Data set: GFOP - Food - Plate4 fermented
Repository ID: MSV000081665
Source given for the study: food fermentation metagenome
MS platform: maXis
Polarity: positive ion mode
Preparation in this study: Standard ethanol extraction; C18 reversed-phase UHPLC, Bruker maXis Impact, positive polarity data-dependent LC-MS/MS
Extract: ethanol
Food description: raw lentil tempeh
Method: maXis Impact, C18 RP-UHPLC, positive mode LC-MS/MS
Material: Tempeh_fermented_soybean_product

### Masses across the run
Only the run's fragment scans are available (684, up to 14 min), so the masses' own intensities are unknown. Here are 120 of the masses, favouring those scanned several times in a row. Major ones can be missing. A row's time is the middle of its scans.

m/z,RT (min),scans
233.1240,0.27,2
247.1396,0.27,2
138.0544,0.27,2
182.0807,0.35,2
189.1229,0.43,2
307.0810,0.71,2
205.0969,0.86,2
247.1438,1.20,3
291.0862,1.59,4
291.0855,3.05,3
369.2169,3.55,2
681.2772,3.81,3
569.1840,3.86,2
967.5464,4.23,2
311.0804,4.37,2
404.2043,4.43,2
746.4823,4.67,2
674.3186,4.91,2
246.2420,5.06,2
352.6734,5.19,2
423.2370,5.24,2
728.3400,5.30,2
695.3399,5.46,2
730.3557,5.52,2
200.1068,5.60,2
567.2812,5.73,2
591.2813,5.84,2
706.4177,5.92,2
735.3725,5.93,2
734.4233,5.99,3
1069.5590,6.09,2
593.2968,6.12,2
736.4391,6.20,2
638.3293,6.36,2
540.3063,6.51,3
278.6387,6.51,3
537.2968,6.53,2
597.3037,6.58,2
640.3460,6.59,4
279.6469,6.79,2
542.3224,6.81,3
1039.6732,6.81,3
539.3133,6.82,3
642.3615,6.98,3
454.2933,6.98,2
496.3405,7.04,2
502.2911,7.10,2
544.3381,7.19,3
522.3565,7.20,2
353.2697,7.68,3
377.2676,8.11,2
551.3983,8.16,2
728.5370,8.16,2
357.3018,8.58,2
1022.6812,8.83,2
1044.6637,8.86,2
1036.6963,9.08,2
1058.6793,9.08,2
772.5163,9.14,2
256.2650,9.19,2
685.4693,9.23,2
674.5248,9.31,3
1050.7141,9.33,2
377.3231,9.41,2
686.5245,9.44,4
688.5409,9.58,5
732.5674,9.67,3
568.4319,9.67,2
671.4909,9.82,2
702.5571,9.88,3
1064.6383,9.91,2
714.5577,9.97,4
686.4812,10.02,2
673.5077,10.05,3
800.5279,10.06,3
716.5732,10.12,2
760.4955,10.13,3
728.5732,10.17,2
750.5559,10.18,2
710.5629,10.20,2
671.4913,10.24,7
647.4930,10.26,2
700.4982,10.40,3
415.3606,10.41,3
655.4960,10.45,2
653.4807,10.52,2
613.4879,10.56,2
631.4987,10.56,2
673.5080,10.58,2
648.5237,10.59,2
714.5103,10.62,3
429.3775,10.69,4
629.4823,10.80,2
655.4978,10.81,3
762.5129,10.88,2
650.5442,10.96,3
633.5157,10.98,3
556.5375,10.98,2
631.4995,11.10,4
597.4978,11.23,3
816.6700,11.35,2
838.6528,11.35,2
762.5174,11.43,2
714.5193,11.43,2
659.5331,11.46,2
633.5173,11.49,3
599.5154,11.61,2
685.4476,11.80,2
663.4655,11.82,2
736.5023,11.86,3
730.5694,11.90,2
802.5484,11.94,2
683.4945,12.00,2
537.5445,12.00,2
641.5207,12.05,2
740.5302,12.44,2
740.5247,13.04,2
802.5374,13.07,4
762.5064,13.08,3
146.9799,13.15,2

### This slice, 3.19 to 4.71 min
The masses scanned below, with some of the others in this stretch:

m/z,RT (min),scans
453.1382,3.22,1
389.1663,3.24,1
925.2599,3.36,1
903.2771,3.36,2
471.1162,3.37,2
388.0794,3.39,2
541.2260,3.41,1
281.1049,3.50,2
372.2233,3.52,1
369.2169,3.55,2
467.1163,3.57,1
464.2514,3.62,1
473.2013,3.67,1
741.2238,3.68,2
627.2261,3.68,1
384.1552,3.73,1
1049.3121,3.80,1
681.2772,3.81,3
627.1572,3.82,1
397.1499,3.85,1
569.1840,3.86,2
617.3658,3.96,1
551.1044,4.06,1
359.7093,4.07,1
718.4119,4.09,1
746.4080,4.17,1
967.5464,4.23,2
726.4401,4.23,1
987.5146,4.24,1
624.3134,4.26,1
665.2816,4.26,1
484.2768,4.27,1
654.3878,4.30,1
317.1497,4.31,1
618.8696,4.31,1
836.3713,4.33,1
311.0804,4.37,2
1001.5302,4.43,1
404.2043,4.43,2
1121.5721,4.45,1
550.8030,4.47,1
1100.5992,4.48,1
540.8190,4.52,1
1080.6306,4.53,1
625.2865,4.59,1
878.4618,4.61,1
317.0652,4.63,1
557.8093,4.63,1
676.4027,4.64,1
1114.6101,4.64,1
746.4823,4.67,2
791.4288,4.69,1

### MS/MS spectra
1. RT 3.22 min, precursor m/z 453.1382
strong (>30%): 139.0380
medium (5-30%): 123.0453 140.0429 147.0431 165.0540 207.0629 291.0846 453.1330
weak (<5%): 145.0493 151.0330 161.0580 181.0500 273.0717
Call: Tentatively Catechin 7-O-glucopyranoside, OCC1OC(Oc2cc(O)c3c(c2)OC(c2ccc(O)c(O)c2)C(O)C3)C(O)C(O)C1O or a related isomer (C21H24O11, [M+H]+).
Peaks: 291.0846 C15H15O6+; 207.0629 C11H11O4+; 181.0500 C9H9O4+; 165.0540 C9H9O3+; 147.0431 C9H7O2+; 139.0380 C7H7O3+; 123.0453 C7H7O2+
Ranked candidates for C21H24O11 [M+H]+: 31% Catechin 7-O-glucopyranoside, OCC1OC(Oc2cc(O)c3c(c2)OC(c2ccc(O)c(O)c2)C(O)C3)C(O)C(O)C1O; 17% Catechin-5-O-glucoside, OCC1OC(Oc2cc(O)cc3c2CC(O)C(c2ccc(O)c(O)c2)O3)C(O)C(O)C1O; 7% Catechin 4'-O-glucopyranoside, OCC1OC(Oc2ccc(C3Oc4cc(O)cc(O)c4CC3O)cc2O)C(O)C(O)C1O; 5% Catechin 3'-glucoside, OCC1OC(Oc2cc(C3Oc4cc(O)cc(O)c4CC3O)ccc2O)C(O)C(O)C1O; 40% not listed

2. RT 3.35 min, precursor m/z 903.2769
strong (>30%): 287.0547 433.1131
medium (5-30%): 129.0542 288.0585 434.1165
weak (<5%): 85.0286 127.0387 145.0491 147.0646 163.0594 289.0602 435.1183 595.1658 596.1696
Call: Likely formula C39H50O24 ([M+H]+, ion C39H51O24+). Class: Flavonoids.
Peaks: 287.0547 C15H11O6+; 147.0646 C6H11O4+; 129.0542 C6H9O3+
Ranked candidates for C39H50O24 [M+H]+: 14% CC1OC(Oc2c(-c3ccc(O)cc3)oc3cc(OC4OC(C)C(O)C(O)C4OC4OC(CO)C(O)C(O)C4OC4OC(CO)C(O)C(O)C4O)cc(O)c3c2=O)C(O)C(O)C1O; 8% CC1OC(OCC2OC(Oc3c(-c4ccc(O)cc4)oc4cc(OC5OC(C)C(O)C(O)C5O)cc(O)c4c3=O)C(OC3OC(CO)C(O)C(O)C3O)C(O)C2O)C(O)C(O)C1O; 7% CC1OC(Oc2cc(O)c3c(=O)c(OC4OC(CO)C(O)C(O)C4OC4OC(C)C(O)C(OC5OC(CO)C(O)C(O)C5O)C4O)c(-c4ccc(O)cc4)oc3c2)C(O)C(O)C1O (in silico); 71% not listed

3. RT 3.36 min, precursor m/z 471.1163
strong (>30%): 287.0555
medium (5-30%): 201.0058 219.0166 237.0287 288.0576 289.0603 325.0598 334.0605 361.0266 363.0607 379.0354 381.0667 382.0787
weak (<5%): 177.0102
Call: Likely iron adduct ion: FeC16H31O12+.

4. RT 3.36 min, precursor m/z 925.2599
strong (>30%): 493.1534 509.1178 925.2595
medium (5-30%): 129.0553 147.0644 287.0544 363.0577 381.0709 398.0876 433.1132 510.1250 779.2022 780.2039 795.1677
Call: Appears at about the same time as scan 2, and together they fit one molecule, C39H50O24, as [M+H]+ there and [M+Na]+ here. The ion is then C39H50NaO24+.
Peaks: 925.2595 C39H50NaO24+ (precursor); 509.1178 C19H25O16+; 363.0577 C13H15O12+; 147.0644 C6H11O4+; 129.0553 C6H9O3+

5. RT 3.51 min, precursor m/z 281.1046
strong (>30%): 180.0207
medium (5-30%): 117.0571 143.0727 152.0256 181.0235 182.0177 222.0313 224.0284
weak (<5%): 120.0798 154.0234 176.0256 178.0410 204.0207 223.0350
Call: Composition C14H18ClN2O2+; not identified further. Class: Carboxylic acids and derivatives.
Peaks: 222.0313 C11H9ClNO2+ (C3H9N lost); 180.0207 C9H7ClNO+; 178.0410 C10H9ClN+; 176.0256 C10H7ClN+; 152.0256 C8H7ClN+

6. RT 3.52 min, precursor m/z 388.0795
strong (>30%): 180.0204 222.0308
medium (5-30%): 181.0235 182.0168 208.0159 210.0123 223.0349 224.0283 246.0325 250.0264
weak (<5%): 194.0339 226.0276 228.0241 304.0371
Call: Likely formula C16H18ClNO8 ([M+H]+, ion C16H19ClNO8+).
Peaks: 250.0264 C12H9ClNO3+; 246.0325 C13H9ClNO2+; 226.0276 C10H9ClNO3+; 224.0283 C14H7ClN+; 222.0308 C11H9ClNO2+; 208.0159 C10H7ClNO2+; 180.0204 C9H7ClNO+

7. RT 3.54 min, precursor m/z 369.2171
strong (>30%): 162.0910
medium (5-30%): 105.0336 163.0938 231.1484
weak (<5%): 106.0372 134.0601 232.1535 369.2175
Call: Likely formula C22H28N2O3 ([M+H]+, ion C22H29N2O3+).
Peaks: 369.2175 C22H29N2O3+ (precursor); 231.1484 C14H19N2O+; 162.0910 C10H12NO+; 105.0336 C7H5O+

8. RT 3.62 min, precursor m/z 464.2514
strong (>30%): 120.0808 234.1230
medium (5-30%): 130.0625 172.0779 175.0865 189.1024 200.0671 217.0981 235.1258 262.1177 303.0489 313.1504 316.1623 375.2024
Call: Likely formula C22H33N5O6 ([M+H]+, ion C22H34N5O6+). Class: Polypeptides.
Peaks: 375.2024 C19H27N4O4+ (C3H7NO2 lost); 313.1504 C13H21N4O5+; 262.1177 C13H16N3O3+; 234.1230 C12H16N3O2+; 217.0981 C12H13N2O2+; 200.0671 C7H10N3O4+; 189.1024 C11H13N2O+; 175.0865 C10H11N2O+; 120.0808 C8H10N+
Ranked candidates for C22H33N5O6 [M+H]+: 12% CC(C)CC(NC(=O)C(Cc1ccccc1)NC(=O)C(N)CC(N)=O)C(=O)NC(C)C(=O)O (in silico); 6% CCC(C)C(NC(=O)C(Cc1ccccc1)NC(=O)C(N)CC(N)=O)C(=O)NC(C)C(=O)O (in silico); 82% not listed

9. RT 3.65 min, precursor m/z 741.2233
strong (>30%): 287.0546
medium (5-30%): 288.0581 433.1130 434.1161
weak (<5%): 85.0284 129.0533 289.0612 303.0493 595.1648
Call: Likely formula C33H40O19 ([M+H]+, ion C33H41O19+). Class: Flavonoids.
Peaks: 287.0546 C15H11O6+
Ranked candidates for C33H40O19 [M+H]+: 13% CC1OC(Oc2cc(O)c3c(=O)c(OC4OC(C)C(O)C(O)C4OC4OC(CO)C(O)C(O)C4O)c(-c4ccc(O)cc4)oc3c2)C(O)C(O)C1O; 13% CC1OC(Oc2cc(O)c3c(=O)c(OC4OC(C)C(OC5OC(CO)C(O)C(O)C5O)C(O)C4O)c(-c4ccc(O)cc4)oc3c2)C(O)C(O)C1O; 8% Kaempferol-3-Glucoside-2''-Rhamnoside-7-Rhamnoside, CC1OC(Oc2cc(O)c3c(=O)c(OC4OC(CO)C(O)C(O)C4OC4OC(C)C(O)C(O)C4O)c(-c4ccc(O)cc4)oc3c2)C(O)C(O)C1O; 8% CC1OC(Oc2c(-c3ccc(O)cc3)oc3cc(OC4OC(CO)C(O)C(O)C4OC4OC(C)C(O)C(O)C4O)cc(O)c3c2=O)C(O)C(O)C1O; 58% not listed

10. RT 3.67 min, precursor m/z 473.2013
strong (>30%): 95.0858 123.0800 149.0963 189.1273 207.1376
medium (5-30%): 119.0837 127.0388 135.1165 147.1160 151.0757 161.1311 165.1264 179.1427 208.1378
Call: Composition C22H33O11+; not identified further.
Peaks: 207.1376 C13H19O2+; 189.1273 C13H17O+; 179.1427 C12H19O+; 165.1264 C11H17O+; 161.1311 C12H17+; 151.0757 C9H11O2+; 149.0963 C10H13O+; 147.1160 C11H15+; 135.1165 C10H15+; 127.0388 C6H7O3+; 123.0800 C8H11O+; 119.0837 C9H11+; 95.0858 C7H11+

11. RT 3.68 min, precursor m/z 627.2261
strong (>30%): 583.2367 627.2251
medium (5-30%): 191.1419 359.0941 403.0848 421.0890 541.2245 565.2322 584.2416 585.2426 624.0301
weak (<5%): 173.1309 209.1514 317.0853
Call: Ion formula probably C27H40NaO15+.
Peaks: 627.2251 C27H40NaO15+ (precursor); 583.2367 C26H40NaO13+ (CO2 lost); 541.2245 C24H38NaO12+ (C3H2O3 lost)

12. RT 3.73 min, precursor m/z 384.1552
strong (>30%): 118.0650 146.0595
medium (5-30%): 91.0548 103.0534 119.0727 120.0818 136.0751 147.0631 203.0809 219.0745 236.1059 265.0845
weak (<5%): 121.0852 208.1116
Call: Ion formula probably C20H22N3O5+.
Peaks: 236.1059 C16H14NO+; 219.0745 C11H11N2O3+; 208.1116 C15H14N+; 203.0809 C11H11N2O2+; 146.0595 C9H8NO+; 136.0751 C8H10NO+; 120.0818 C8H10N+; 118.0650 C8H8N+; 103.0534 C8H7+; 91.0548 C7H7+

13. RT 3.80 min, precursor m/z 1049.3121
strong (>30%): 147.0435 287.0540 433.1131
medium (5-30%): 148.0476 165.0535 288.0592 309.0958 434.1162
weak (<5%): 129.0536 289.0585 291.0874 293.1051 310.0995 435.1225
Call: Composition C48H57O26+; not identified further. Class: Flavonoids.
Peaks: 309.0958 C15H17O7+; 291.0874 C15H15O6+; 287.0540 C15H11O6+; 165.0535 C9H9O3+; 147.0435 C9H7O2+

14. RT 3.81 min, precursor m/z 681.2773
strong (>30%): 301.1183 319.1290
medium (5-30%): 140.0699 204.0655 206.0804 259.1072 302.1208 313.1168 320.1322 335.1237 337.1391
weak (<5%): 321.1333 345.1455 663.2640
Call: Formula candidates: C34H41N4O11+ 0.12.

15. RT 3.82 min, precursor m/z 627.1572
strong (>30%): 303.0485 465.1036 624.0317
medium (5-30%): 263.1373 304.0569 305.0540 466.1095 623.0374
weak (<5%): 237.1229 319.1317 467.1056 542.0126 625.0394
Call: Likely formula C27H30O17 ([M+H]+, ion C27H31O17+).
Peaks: 465.1036 C21H21O12+; 303.0485 C15H11O7+

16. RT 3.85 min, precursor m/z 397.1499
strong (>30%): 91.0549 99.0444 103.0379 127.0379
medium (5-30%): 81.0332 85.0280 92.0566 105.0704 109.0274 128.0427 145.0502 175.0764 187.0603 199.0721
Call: Composition C19H25O9+; not identified further.
Peaks: 187.0603 C8H11O5+; 175.0764 C11H11O2+; 145.0502 C6H9O4+; 127.0379 C6H7O3+; 109.0274 C6H5O2+; 105.0704 C8H9+; 103.0379 C4H7O3+; 99.0444 C5H7O2+; 91.0549 C7H7+; 85.0280 C4H5O2+; 81.0332 C5H5O+

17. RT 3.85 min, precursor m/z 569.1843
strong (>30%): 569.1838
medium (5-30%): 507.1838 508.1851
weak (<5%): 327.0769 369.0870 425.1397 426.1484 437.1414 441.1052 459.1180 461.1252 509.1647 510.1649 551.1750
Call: Likely formula C24H34O14 ([M+Na]+, ion C24H34NaO14+).
Peaks: 569.1838 C24H34NaO14+ (precursor); 551.1750 C24H32NaO13+ (H2O lost); 507.1838 C23H32NaO11+ (CH2O3 lost); 459.1180 C19H23O13+; 441.1052 C19H21O12+; 437.1414 C19H26NaO10+

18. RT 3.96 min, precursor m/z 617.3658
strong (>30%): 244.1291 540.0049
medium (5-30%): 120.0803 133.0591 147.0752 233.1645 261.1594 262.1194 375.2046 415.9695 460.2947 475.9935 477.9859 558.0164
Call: Likely formula C31H48N6O7 ([M+H]+, ion C31H49N6O7+). Class: Polypeptides.
Peaks: 375.2046 C19H27N4O4+; 261.1594 C15H21N2O2+; 244.1291 C10H18N3O4+; 233.1645 C14H21N2O+; 147.0752 C5H11N2O3+; 120.0803 C8H10N+

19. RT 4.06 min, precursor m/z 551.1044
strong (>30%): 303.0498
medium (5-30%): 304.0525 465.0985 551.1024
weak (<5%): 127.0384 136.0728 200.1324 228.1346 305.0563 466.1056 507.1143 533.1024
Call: Neutral losses: C3H2O3 to 465.0985. Formula candidates: C21H29O13P2+ 0.10. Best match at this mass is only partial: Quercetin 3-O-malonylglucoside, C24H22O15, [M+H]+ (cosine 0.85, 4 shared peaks).

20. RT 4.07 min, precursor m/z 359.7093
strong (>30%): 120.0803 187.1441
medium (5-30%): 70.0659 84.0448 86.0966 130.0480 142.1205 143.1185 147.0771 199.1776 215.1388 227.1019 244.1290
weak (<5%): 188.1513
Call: By mass alone: 86.0966 C5H12N+, 84.0448 C4H6NO+, 70.0659 C4H8N+. Possible markers: 70.0659 (proline immonium).

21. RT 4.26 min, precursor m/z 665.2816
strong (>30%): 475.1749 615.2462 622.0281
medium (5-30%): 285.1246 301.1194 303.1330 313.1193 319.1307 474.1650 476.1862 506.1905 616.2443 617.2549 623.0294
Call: Ion formula probably C34H41N4O10+.
Peaks: 615.2462 C33H35N4O8+

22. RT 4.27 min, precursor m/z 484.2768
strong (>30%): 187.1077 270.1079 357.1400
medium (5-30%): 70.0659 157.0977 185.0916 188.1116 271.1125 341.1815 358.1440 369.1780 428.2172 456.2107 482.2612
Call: By mass alone: 70.0659 C4H8N+. Possible markers: 70.0659 (proline immonium).

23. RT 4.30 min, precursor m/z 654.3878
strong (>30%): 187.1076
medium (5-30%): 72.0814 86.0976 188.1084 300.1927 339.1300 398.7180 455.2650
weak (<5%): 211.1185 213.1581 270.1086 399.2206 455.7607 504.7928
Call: By mass alone: 86.0976 C5H12N+, 72.0814 C4H10N+.

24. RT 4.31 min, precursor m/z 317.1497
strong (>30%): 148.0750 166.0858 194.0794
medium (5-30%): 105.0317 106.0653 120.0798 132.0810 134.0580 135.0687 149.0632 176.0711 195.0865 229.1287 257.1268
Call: Likely formula C17H20N2O4 ([M+H]+, ion C17H21N2O4+).
Peaks: 257.1268 C15H17N2O2+ (C2H4O2 lost); 194.0794 C10H12NO3+; 176.0711 C10H10NO2+; 166.0858 C9H12NO2+; 148.0750 C9H10NO+; 132.0810 C9H10N+; 120.0798 C8H10N+; 106.0653 C7H8N+; 105.0317 C7H5O+
Ranked candidates for C17H20N2O4 [M+H]+: 13% Cc1c(C=O)[nH]c(Cc2[nH]c(C=O)c(C)c2CCC(=O)O)c1C (in silico); 3% Cc1c(C=O)[nH]c(Cc2[nH]c(C=O)c(CCC(=O)O)c2C)c1C (in silico); 84% not listed

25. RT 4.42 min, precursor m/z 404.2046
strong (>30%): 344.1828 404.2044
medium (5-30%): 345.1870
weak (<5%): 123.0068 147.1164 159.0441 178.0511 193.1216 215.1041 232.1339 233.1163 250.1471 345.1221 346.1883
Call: Ion formula probably C20H31NNaO6+.
Peaks: 404.2044 C20H31NNaO6+ (precursor); 344.1828 C18H27NNaO4+ (C2H4O2 lost)

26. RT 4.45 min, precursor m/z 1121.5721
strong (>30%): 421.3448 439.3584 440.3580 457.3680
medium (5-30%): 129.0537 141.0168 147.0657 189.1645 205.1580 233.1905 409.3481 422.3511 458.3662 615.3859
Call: Tentatively CC1OC(OC2C(OC3C(OC4CCC5(C)C(CCC6(C)C5CC=C5C7CC(C)(C)C(O)C(OC8OC(CO)C(O)C(O)C8O)C7(C)CCC56C)C4(C)CO)OC(C(=O)O)C(O)C3O)OC(CO)C(O)C2O)C(O)C(O)C1O or a related isomer (C54H88O24, [M+H]+). Class: Prenol lipids.
Peaks: 457.3680 C30H49O3+; 439.3584 C30H47O2+; 421.3448 C30H45O+; 409.3481 C29H45O+; 233.1905 C16H25O+; 205.1580 C14H21O+; 189.1645 C14H21+; 147.0657 C6H11O4+; 141.0168 C6H5O4+; 129.0537 C6H9O3+

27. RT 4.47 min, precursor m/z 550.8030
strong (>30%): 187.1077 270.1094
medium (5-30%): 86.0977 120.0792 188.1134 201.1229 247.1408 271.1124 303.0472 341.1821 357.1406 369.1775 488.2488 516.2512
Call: By mass alone: 86.0977 C5H12N+.

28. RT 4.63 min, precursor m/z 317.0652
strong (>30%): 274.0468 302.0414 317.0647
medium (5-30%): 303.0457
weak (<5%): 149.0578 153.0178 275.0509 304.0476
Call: Composition C16H13O7+; not identified further.
Peaks: 317.0647 C16H13O7+ (precursor); 149.0578 C9H9O2+

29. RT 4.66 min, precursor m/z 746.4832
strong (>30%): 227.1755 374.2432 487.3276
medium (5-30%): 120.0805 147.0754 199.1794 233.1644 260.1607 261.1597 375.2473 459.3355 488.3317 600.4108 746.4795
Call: Likely formula C38H63N7O8 ([M+H]+, ion C38H64N7O8+). Class: Polypeptides.
Peaks: 746.4795 C38H64N7O8+ (precursor); 261.1597 C15H21N2O2+; 233.1644 C14H21N2O+; 227.1755 C12H23N2O2+; 199.1794 C11H23N2O+; 147.0754 C5H11N2O3+; 120.0805 C8H10N+

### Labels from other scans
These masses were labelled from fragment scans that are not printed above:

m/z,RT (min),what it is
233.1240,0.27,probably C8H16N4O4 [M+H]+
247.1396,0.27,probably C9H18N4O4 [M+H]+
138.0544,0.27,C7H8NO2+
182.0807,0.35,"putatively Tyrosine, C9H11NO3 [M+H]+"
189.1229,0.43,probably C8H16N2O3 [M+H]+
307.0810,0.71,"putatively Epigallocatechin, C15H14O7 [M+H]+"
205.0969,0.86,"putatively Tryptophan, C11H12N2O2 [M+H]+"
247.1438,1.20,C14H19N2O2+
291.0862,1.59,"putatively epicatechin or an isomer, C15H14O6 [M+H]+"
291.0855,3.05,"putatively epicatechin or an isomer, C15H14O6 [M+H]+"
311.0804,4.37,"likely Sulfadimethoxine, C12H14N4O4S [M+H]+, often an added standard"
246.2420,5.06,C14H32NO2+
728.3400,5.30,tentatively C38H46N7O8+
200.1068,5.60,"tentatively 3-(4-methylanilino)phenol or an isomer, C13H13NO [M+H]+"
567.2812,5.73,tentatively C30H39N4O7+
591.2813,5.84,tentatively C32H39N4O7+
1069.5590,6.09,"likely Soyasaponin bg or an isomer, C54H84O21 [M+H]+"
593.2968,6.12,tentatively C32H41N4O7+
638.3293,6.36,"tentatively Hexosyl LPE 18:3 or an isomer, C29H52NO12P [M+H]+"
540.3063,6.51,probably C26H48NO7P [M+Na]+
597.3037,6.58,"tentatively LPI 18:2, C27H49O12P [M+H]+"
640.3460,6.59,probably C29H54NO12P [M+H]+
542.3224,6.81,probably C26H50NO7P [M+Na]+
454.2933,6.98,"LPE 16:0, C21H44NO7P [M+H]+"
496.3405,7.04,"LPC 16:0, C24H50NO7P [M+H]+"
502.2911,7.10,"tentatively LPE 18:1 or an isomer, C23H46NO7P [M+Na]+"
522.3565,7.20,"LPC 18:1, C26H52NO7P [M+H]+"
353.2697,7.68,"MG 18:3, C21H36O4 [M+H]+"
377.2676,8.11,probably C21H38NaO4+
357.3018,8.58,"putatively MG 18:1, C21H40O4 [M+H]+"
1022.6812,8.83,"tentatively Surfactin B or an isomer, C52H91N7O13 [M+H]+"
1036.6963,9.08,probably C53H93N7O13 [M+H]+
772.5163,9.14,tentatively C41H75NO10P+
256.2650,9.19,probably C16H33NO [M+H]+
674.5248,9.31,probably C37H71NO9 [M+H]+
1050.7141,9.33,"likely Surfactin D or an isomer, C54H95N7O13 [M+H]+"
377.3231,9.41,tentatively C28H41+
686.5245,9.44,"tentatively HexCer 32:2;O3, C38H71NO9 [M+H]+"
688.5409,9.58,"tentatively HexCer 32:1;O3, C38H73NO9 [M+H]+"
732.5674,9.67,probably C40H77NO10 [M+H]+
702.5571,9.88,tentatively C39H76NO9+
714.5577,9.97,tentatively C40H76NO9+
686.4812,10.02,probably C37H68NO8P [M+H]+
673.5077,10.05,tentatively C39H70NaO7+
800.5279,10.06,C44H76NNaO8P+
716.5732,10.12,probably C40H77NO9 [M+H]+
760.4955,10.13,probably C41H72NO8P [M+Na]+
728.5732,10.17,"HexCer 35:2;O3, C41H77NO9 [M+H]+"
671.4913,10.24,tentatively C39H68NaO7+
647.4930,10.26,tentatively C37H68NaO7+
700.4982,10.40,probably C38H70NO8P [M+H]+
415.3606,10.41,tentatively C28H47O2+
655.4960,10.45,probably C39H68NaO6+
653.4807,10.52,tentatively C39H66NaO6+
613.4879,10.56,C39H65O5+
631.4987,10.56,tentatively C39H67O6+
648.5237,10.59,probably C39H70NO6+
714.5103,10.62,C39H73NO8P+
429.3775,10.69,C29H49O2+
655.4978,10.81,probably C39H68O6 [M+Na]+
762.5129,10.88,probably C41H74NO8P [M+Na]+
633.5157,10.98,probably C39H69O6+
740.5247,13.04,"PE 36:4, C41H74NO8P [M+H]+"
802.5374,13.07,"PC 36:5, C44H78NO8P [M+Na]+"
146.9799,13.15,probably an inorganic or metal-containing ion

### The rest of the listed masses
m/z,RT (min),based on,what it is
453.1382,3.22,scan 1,"tentatively Catechin 7-O-glucopyranoside or an isomer, C21H24O11 [M+H]+"
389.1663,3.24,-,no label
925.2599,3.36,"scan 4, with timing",probably [M+Na]+ of the molecule that gives 903.2771 (C39H50O24)
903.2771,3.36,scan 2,probably C39H50O24 [M+H]+
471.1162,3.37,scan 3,probably an iron adduct ion
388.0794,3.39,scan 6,probably C16H18ClNO8 [M+H]+
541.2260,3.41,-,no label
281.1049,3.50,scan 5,C14H18ClN2O2+
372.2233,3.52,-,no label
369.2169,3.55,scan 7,probably C22H28N2O3 [M+H]+
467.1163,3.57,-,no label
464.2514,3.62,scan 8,probably C22H33N5O6 [M+H]+
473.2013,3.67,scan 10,C22H33O11+
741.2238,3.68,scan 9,probably C33H40O19 [M+H]+
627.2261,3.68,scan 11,tentatively C27H40NaO15+
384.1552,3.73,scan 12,tentatively C20H22N3O5+
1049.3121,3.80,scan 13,C48H57O26+
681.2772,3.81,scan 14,no label
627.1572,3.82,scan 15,probably C27H30O17 [M+H]+
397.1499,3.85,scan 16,C19H25O9+
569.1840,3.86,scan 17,probably C24H34O14 [M+Na]+
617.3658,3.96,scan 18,probably C31H48N6O7 [M+H]+
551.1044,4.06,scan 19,no label
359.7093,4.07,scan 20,no label
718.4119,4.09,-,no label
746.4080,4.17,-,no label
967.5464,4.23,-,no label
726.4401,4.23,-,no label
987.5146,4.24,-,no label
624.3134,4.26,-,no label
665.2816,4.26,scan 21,tentatively C34H41N4O10+
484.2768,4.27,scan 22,no label
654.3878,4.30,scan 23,no label
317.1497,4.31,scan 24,probably C17H20N2O4 [M+H]+
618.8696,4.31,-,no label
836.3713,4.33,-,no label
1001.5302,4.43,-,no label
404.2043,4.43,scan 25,tentatively C20H31NNaO6+
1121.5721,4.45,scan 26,"tentatively CC1OC(OC2C(OC3C(OC4CCC5(C)C(CCC6(C)C5CC=C5C7CC(C)(C)C(O)C(OC8OC(CO)C(O)C(O)C8O)C7(C)CCC56C)C4(C)CO)OC(C(=O)O)C(O)C3O)OC(CO)C(O)C2O)C(O)C(O)C1O or an isomer, C54H88O24 [M+H]+"
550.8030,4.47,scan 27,no label
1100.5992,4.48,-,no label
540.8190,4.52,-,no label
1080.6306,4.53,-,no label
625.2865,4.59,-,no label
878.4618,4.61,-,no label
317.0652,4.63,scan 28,C16H13O7+
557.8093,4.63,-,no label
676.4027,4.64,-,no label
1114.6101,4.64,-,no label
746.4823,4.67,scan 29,probably C38H63N7O8 [M+H]+
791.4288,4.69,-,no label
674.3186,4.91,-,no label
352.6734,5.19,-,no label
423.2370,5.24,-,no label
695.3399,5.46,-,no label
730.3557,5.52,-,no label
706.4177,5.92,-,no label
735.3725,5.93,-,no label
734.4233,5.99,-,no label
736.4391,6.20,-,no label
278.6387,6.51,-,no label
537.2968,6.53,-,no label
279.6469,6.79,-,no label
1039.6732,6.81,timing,probably [2M+H]+ of the molecule that gives 542.3224 (C26H50NO7P)
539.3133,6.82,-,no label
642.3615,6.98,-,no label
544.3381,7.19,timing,probably [M+Na]+ of the molecule that gives 522.3565 (LPC 18:1)
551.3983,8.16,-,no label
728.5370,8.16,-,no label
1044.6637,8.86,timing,probably [M+Na]+ of the molecule that gives 1022.6812 (tentatively Surfactin B or an isomer)
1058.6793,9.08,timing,probably [M+Na]+ of the molecule that gives 1036.6963 (C53H93N7O13)
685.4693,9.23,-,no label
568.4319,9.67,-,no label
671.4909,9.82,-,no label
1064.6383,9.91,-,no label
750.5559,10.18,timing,probably [M+Na]+ of the molecule that gives 728.5732 (HexCer 35:2;O3)
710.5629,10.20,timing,probably [M+H-H2O]+ of the molecule that gives 728.5732 (HexCer 35:2;O3)
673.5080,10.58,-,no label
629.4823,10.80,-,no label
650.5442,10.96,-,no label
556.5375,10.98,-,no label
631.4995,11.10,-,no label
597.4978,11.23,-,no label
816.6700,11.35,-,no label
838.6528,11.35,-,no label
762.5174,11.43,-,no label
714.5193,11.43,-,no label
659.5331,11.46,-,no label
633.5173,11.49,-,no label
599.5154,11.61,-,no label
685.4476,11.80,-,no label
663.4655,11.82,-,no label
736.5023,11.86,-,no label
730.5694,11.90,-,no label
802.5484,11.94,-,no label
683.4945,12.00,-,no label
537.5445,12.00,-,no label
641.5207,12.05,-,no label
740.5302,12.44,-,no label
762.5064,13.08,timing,probably [M+Na]+ of the molecule that gives 740.5247 (PE 36:4)

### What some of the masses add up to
- At 3.36 min, 2 masses probably come from one molecule, C39H50O24: 903.2771 [M+H]+ and 925.2599 [M+Na]+.
- At 6.81 min, 2 masses probably come from one molecule, C26H50NO7P: 542.3224 [M+Na]+ and 1039.6732 [2M+H]+.
- At 7.20 min, 2 masses probably come from one molecule, LPC 18:1 (C26H52NO7P): 522.3565 [M+H]+ and 544.3381 [M+Na]+.
- At 8.83 min, 2 masses probably come from one molecule, tentatively Surfactin B or an isomer (C52H91N7O13): 1022.6812 [M+H]+ and 1044.6637 [M+Na]+.
- At 9.08 min, 2 masses probably come from one molecule, C53H93N7O13: 1036.6963 [M+H]+ and 1058.6793 [M+Na]+.
- At 10.17 min, 3 masses probably come from one molecule, HexCer 35:2;O3 (C41H77NO9): 728.5732 [M+H]+, 750.5559 [M+Na]+ and 710.5629 [M+H-H2O]+.
- At 13.04 min, 2 masses probably come from one molecule, PE 36:4 (C41H74NO8P): 740.5247 [M+H]+ and 762.5064 [M+Na]+.